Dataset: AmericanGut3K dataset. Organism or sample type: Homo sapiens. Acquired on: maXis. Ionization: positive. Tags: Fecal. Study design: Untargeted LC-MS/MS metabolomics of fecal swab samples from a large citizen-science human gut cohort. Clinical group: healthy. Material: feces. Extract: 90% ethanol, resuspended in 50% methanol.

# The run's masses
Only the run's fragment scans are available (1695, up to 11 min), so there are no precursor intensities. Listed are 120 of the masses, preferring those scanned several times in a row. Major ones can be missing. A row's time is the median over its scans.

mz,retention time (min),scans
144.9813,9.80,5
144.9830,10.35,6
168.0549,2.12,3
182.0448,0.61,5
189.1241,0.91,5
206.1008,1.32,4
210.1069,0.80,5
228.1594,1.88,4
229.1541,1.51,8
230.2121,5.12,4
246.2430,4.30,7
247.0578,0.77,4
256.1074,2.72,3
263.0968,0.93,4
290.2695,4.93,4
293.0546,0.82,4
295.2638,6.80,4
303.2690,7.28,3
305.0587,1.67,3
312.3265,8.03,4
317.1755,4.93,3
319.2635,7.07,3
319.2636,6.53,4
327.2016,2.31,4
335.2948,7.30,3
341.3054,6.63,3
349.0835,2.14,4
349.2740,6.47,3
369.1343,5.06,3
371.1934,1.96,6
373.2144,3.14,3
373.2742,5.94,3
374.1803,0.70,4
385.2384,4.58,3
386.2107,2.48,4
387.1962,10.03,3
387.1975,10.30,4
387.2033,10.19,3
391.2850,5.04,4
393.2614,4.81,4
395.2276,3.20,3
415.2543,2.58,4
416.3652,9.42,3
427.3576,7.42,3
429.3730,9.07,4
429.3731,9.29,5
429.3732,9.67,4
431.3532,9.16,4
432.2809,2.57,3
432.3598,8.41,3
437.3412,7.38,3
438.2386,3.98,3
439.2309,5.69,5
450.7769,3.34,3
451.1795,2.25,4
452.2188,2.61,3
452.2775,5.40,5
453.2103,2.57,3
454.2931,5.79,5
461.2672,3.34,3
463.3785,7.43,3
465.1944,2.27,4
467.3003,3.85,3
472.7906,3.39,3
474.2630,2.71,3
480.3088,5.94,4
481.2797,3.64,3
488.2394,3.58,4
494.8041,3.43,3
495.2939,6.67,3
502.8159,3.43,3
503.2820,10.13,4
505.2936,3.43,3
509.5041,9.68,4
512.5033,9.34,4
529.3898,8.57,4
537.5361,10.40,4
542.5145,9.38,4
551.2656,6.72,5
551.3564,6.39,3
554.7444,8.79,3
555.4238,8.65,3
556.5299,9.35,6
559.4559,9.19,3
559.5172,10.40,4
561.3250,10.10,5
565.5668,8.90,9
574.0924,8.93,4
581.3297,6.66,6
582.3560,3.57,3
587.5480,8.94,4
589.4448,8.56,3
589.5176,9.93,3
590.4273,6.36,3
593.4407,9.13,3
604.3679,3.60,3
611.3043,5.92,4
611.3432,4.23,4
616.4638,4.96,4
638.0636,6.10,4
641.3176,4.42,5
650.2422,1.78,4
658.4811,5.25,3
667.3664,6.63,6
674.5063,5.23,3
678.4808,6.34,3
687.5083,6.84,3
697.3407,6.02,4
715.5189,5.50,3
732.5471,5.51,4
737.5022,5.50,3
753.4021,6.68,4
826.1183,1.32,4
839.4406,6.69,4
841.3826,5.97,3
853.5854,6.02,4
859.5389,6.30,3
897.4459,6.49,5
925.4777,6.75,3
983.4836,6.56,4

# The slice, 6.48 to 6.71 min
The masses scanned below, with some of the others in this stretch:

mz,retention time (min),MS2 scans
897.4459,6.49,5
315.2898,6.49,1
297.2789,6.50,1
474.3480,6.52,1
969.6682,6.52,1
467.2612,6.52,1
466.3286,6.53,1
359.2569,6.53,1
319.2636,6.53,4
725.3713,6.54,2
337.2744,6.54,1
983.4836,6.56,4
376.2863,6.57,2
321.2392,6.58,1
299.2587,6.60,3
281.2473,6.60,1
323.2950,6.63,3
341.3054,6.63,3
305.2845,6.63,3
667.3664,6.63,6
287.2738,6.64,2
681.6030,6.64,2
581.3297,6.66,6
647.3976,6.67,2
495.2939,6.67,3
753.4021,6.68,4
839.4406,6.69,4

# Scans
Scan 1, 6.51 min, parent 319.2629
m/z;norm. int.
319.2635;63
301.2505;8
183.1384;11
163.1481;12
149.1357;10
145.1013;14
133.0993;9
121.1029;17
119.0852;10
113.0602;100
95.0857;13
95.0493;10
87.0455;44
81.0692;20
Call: Composition C21H35O2+; not identified further. Estimated probability 1.00.
Peak assignments:
319.2635 = C21H35O2+ precursor
301.2505 = C21H33O+ loss of H2O
183.1384 = C11H19O2+ loss of C10H16
163.1481 = C12H19+ loss of C9H16O2
145.1013 = C11H13+ loss of C10H22O2
119.0852 = C9H11+
113.0602 = C6H9O2+
95.0857 = C7H11+
95.0493 = C6H7O+
81.0692 = C6H9+

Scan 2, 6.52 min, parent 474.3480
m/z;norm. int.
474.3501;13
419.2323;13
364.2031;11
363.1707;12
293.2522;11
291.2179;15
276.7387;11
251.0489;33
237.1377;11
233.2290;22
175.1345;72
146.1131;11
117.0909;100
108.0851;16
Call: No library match. No formula scored well.

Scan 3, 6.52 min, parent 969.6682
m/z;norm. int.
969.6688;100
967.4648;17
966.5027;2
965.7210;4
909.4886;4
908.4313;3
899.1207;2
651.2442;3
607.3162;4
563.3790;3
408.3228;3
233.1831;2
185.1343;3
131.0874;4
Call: Composition C48H98NaO17+; not identified further. This ion alone may not settle the call.

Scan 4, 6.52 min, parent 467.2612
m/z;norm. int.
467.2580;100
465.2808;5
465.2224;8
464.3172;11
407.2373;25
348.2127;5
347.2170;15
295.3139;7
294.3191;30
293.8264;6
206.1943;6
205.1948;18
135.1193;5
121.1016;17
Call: Tentative composition C23H40NaO8+.

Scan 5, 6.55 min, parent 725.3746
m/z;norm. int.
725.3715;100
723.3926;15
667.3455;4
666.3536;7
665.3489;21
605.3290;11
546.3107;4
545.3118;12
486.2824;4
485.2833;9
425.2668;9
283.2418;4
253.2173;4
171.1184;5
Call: Tentative composition C35H58NaO14+. A better scan would help confirm this. Estimated probability 0.81.
Peak assignments:
725.3715 = C35H58NaO14+ precursor
665.3489 = C33H54NaO12+ loss of C2H4O2
486.2824 = C25H42O9+•
485.2833 = C27H42NaO6+
425.2668 = C25H38NaO4+
283.2418 = C21H31+
253.2173 = C16H29O2+

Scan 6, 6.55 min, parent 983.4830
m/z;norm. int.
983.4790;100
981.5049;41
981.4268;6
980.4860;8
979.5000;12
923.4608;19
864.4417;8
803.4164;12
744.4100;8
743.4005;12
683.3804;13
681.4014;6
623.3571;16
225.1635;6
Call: Tentative composition C47H76NaO20+. Estimated probability 0.58.
Peak assignments:
983.4790 = C47H76NaO20+ precursor
864.4417 = C43H69NaO16+•
803.4164 = C41H64NaO14+ loss of C6H12O6
225.1635 = C17H21+

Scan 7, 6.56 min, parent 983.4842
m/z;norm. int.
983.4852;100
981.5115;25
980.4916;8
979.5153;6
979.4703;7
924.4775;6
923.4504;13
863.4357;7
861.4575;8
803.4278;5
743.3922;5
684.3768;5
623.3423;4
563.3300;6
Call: Tentative composition C47H76NaO20+. A better scan would help confirm this.

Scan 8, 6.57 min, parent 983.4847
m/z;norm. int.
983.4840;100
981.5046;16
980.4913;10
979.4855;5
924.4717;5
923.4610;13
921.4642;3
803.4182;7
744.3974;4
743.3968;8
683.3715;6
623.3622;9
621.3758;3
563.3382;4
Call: Tentative composition C47H76NaO20+. A better scan would help confirm this. Estimated probability 0.71.
Peak assignments:
983.4840 = C47H76NaO20+ precursor
803.4182 = C41H64NaO14+ loss of C6H12O6
743.3968 = C39H60NaO12+
621.3758 = C36H54NaO7+

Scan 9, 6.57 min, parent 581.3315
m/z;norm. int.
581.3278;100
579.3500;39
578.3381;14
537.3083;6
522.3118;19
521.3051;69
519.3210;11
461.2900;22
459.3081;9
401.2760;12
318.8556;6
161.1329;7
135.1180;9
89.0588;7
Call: Tentative composition C31H49O10+. A better scan would help confirm this.

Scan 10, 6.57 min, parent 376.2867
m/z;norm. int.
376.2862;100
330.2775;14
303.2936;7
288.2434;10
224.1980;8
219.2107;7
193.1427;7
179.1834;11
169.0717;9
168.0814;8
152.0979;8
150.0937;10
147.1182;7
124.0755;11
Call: Tentative composition C23H38NO3+. A better scan would help confirm this.

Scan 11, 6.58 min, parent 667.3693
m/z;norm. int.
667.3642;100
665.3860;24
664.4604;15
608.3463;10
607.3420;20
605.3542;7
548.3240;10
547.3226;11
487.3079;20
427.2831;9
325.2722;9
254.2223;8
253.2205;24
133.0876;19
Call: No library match. No formula scored well. Losses from the precursor: C6H12O6 to 487.3079.

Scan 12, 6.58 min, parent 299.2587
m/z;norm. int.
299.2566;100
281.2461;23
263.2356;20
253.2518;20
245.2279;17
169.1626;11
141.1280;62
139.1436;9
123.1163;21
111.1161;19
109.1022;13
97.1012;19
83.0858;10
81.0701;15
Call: Ion C18H35O3+, likely [M+H]+ of C18H34O3; structure open. Estimated probability 0.87.
Chance of each structure for C18H34O3 [M+H]+:
10-Oxooctadecanoic acid, CCCCCCCCC(=O)CCCCCCCCC(=O)O (0.26)
FA 18:1+1O, CCCCCCCCC1OC1CCCCCCCC(=O)O (0.05)
none of these (0.69)
Peak assignments:
299.2566 = C18H35O3+ precursor
281.2461 = C18H33O2+ loss of H2O
263.2356 = C18H31O+ loss of 2 H2O
253.2518 = C17H33O+ loss of CH2O2
141.1280 = C9H17O+ loss of C9H18O2
123.1163 = C9H15+ loss of C9H20O3
111.1161 = C8H15+ loss of C10H20O3
97.1012 = C7H13+
83.0858 = C6H11+
81.0701 = C6H9+

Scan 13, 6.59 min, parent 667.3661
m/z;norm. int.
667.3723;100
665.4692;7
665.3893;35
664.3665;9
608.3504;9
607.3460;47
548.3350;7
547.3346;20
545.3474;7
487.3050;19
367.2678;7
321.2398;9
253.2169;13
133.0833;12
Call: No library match. No formula scored well. Losses from the precursor: C2H4O2 to 607.3460, C6H12O6 to 487.3050.

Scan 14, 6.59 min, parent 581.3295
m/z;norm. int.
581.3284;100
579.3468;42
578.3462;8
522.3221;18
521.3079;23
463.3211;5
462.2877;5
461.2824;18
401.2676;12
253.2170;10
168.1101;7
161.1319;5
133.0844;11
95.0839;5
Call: Tentative composition C31H49O10+. A better scan would help confirm this.

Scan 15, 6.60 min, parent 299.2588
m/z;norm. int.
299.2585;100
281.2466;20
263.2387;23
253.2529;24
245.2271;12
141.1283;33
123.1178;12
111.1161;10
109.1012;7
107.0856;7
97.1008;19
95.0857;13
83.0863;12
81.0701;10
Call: Ion C18H35O3+, likely [M+H]+ of C18H34O3; structure open. Estimated probability 0.89. Likely class: Fatty Acyls.
Chance of each structure for C18H34O3 [M+H]+:
10-Oxooctadecanoic acid, CCCCCCCCC(=O)CCCCCCCCC(=O)O (0.26)
FA 18:1+1O, CCCCCCCCC1OC1CCCCCCCC(=O)O (0.05)
none of these (0.69)
Peak assignments:
299.2585 = C18H35O3+ precursor
281.2466 = C18H33O2+ loss of H2O
253.2529 = C17H33O+ loss of CH2O2
245.2271 = C18H29+ loss of 3 H2O
111.1161 = C8H15+ loss of C10H20O3
109.1012 = C8H13+ loss of C10H22O3
107.0856 = C8H11+
97.1008 = C7H13+
95.0857 = C7H11+
83.0863 = C6H11+
81.0701 = C6H9+

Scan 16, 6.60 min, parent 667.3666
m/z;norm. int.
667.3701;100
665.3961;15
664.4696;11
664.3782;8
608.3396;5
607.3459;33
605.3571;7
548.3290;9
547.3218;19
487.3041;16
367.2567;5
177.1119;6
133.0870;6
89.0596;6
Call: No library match. No formula scored well. Losses from the precursor: C2H4O2 to 607.3459, C6H12O6 to 487.3041. Small ions: 89.0596 C4H9O2+.

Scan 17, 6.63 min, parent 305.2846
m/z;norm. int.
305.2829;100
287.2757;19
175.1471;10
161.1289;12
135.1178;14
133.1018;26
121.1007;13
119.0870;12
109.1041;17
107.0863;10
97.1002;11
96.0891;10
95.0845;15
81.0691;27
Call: Composition C21H37O+; not identified further. A better scan would help confirm this.

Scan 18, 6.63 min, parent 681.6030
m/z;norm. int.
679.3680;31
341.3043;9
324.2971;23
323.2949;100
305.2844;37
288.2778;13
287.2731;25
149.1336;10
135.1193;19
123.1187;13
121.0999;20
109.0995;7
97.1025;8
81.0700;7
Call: Composition C42H81O6+; not identified further. A better scan would help confirm this. Estimated probability 0.95.
Peak assignments:
341.3043 = C21H41O3+
323.2949 = C21H39O2+
305.2844 = C21H37O+
287.2731 = C21H35+
121.0999 = C9H13+
81.0700 = C6H9+

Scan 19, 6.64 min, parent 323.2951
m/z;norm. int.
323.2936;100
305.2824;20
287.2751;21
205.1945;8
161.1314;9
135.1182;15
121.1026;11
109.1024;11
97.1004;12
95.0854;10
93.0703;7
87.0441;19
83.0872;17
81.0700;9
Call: Composition C21H39O2+; not identified further. Estimated probability 0.99.
Peak assignments:
323.2936 = C21H39O2+ precursor
305.2824 = C21H37O+ loss of H2O
205.1945 = C15H25+ loss of C6H14O2
161.1314 = C12H17+
97.1004 = C7H13+
95.0854 = C7H11+
93.0703 = C7H9+
87.0441 = C4H7O2+
81.0700 = C6H9+

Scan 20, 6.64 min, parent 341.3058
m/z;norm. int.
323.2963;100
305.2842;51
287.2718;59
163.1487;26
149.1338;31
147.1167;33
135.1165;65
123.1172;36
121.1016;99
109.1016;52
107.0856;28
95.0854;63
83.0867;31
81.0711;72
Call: Ion C21H41O3+, likely [M+H]+ of C21H40O3; structure open. Estimated probability 0.98.
Chance of each structure for C21H40O3 [M+H]+:
henicosa-12,15-diene-1,2,4-triol, CCCCCC=CCC=CCCCCCCCC(O)CC(O)CO (0.27)
henicosa-12,15-diene-1,2,3-triol, CCCCCC=CCC=CCCCCCCCCC(O)C(O)CO (0.05)
none of these (0.68)
Peak assignments:
305.2842 = C21H37O+ loss of 2 H2O
287.2718 = C21H35+ loss of 3 H2O
163.1487 = C12H19+
147.1167 = C11H15+
135.1165 = C10H15+
123.1172 = C9H15+
121.1016 = C9H13+
109.1016 = C8H13+
107.0856 = C8H11+
95.0854 = C7H11+

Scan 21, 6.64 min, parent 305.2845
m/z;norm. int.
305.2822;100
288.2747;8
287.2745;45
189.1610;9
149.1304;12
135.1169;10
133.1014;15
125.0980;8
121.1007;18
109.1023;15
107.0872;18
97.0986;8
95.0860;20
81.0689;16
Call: Comes out with scan 20, and together they fit one molecule, C21H40O3, as [M+H]+ there and [M+H-2H2O]+ here. That would make the ion C21H37O+.
Peak assignments:
305.2822 = C21H37O+ precursor
287.2745 = C21H35+ loss of H2O
135.1169 = C10H15+ loss of C11H22O
133.1014 = C10H13+ loss of C11H24O
121.1007 = C9H13+ loss of C12H24O
95.0860 = C7H11+
81.0689 = C6H9+

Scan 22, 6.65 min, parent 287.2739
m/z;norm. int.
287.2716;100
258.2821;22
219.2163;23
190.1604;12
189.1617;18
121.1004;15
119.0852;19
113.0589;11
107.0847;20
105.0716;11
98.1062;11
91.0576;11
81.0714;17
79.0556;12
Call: Tentative composition C21H35+. A better scan would help confirm this.

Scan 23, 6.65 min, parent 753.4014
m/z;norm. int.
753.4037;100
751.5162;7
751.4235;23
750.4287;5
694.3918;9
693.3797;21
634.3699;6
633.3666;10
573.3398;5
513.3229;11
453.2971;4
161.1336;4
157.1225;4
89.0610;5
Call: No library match. No formula scored well. Losses from the precursor: C2H4O2 to 693.3797, C6H12O6 to 573.3398. Small ions: 157.1225 C9H17O2+.

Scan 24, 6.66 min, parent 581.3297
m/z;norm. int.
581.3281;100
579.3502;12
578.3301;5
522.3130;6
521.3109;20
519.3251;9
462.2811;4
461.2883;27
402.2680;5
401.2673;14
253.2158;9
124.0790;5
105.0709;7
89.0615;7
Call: Tentative composition C31H49O10+. A better scan would help confirm this. Estimated probability 0.69.
Peak assignments:
581.3281 = C31H49O10+ precursor
521.3109 = C29H45O8+ loss of C2H4O2
461.2883 = C27H41O6+ loss of C4H8O4
401.2673 = C25H37O4+ loss of C6H12O6
253.2158 = C16H29O2+

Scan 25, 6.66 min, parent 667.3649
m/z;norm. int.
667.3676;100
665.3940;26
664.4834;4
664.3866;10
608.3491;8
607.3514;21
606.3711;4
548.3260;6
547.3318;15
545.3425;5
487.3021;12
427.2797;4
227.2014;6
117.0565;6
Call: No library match. No formula scored well. Losses from the precursor: C6H12O6 to 487.3021.

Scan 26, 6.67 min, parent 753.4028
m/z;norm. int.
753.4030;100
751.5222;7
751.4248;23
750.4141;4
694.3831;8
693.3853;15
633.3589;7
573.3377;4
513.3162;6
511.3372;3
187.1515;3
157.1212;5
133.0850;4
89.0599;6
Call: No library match. No formula scored well. Losses from the precursor: C6H12O6 to 573.3377. Small ions: 89.0599 C4H9O2+.

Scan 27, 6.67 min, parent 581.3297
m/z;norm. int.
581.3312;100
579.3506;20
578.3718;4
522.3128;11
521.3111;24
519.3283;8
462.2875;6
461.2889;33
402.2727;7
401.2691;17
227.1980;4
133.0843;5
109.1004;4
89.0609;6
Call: Tentative composition C31H49O10+. A better scan would help confirm this. Estimated probability 0.65.
Peak assignments:
581.3312 = C31H49O10+ precursor
521.3111 = C29H45O8+ loss of C2H4O2
519.3283 = C30H47O7+ loss of CH2O3
461.2889 = C27H41O6+ loss of C4H8O4
401.2691 = C25H37O4+ loss of C6H12O6
109.1004 = C8H13+

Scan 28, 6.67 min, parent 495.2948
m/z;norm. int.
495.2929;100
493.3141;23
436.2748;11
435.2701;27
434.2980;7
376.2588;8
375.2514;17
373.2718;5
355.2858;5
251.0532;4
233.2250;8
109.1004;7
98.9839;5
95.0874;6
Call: Ion C25H44NaO8+, likely [M+Na]+ of C25H44O8; structure open. A better scan would help confirm this. Estimated probability 0.86.
Peak assignments:
495.2929 = C25H44NaO8+ precursor
435.2701 = C23H40NaO6+ loss of C2H4O2
355.2858 = C21H39O4+ loss of C4H5NaO4
233.2250 = C17H29+
109.1004 = C8H13+

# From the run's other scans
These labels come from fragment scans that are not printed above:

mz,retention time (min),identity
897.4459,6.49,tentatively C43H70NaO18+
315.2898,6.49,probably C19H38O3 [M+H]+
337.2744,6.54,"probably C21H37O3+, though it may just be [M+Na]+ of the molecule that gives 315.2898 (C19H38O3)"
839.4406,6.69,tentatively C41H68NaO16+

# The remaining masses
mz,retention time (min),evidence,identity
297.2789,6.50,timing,probably [M+H-H2O]+ of the molecule that gives 315.2898 (C19H38O3)
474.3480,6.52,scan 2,unassigned
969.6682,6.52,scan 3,probably C48H98NaO17+
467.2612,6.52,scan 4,tentatively C23H40NaO8+
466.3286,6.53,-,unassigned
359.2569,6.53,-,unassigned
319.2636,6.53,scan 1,C21H35O2+
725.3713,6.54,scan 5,tentatively C35H58NaO14+
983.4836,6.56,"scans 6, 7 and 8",tentatively C47H76NaO20+
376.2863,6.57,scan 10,tentatively C23H38NO3+
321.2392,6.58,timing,probably [M+Na]+ of the molecule that gives 299.2587 (C18H34O3)
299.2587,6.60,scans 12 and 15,probably C18H34O3 [M+H]+
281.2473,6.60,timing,probably [M+H-H2O]+ of the molecule that gives 299.2587 (C18H34O3)
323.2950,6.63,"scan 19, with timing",probably [M+H-H2O]+ of the molecule that gives 341.3054 (C21H40O3)
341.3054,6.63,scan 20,probably C21H40O3 [M+H]+
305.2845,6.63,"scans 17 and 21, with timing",probably [M+H-2H2O]+ of the molecule that gives 341.3054 (C21H40O3)
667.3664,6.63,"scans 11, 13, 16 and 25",unassigned
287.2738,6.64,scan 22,tentatively C21H35+
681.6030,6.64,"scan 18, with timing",probably [2M+H]+ of the molecule that gives 341.3054 (C21H40O3)
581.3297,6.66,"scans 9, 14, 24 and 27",tentatively C31H49O10+
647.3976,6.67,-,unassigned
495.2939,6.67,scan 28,probably C25H44O8 [M+Na]+
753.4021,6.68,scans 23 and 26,unassigned

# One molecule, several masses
- At 6.49 min, 2 masses probably come from one molecule, C19H38O3: 315.2898 [M+H]+ and 297.2789 [M+H-H2O]+.
- At 6.60 min, 3 masses probably come from one molecule, C18H34O3: 299.2587 [M+H]+, 321.2392 [M+Na]+ and 281.2473 [M+H-H2O]+.
- At 6.63 min, 4 masses probably come from one molecule, C21H40O3: 341.3054 [M+H]+, 323.2950 [M+H-H2O]+, 305.2845 [M+H-2H2O]+ and 681.6030 [2M+H]+.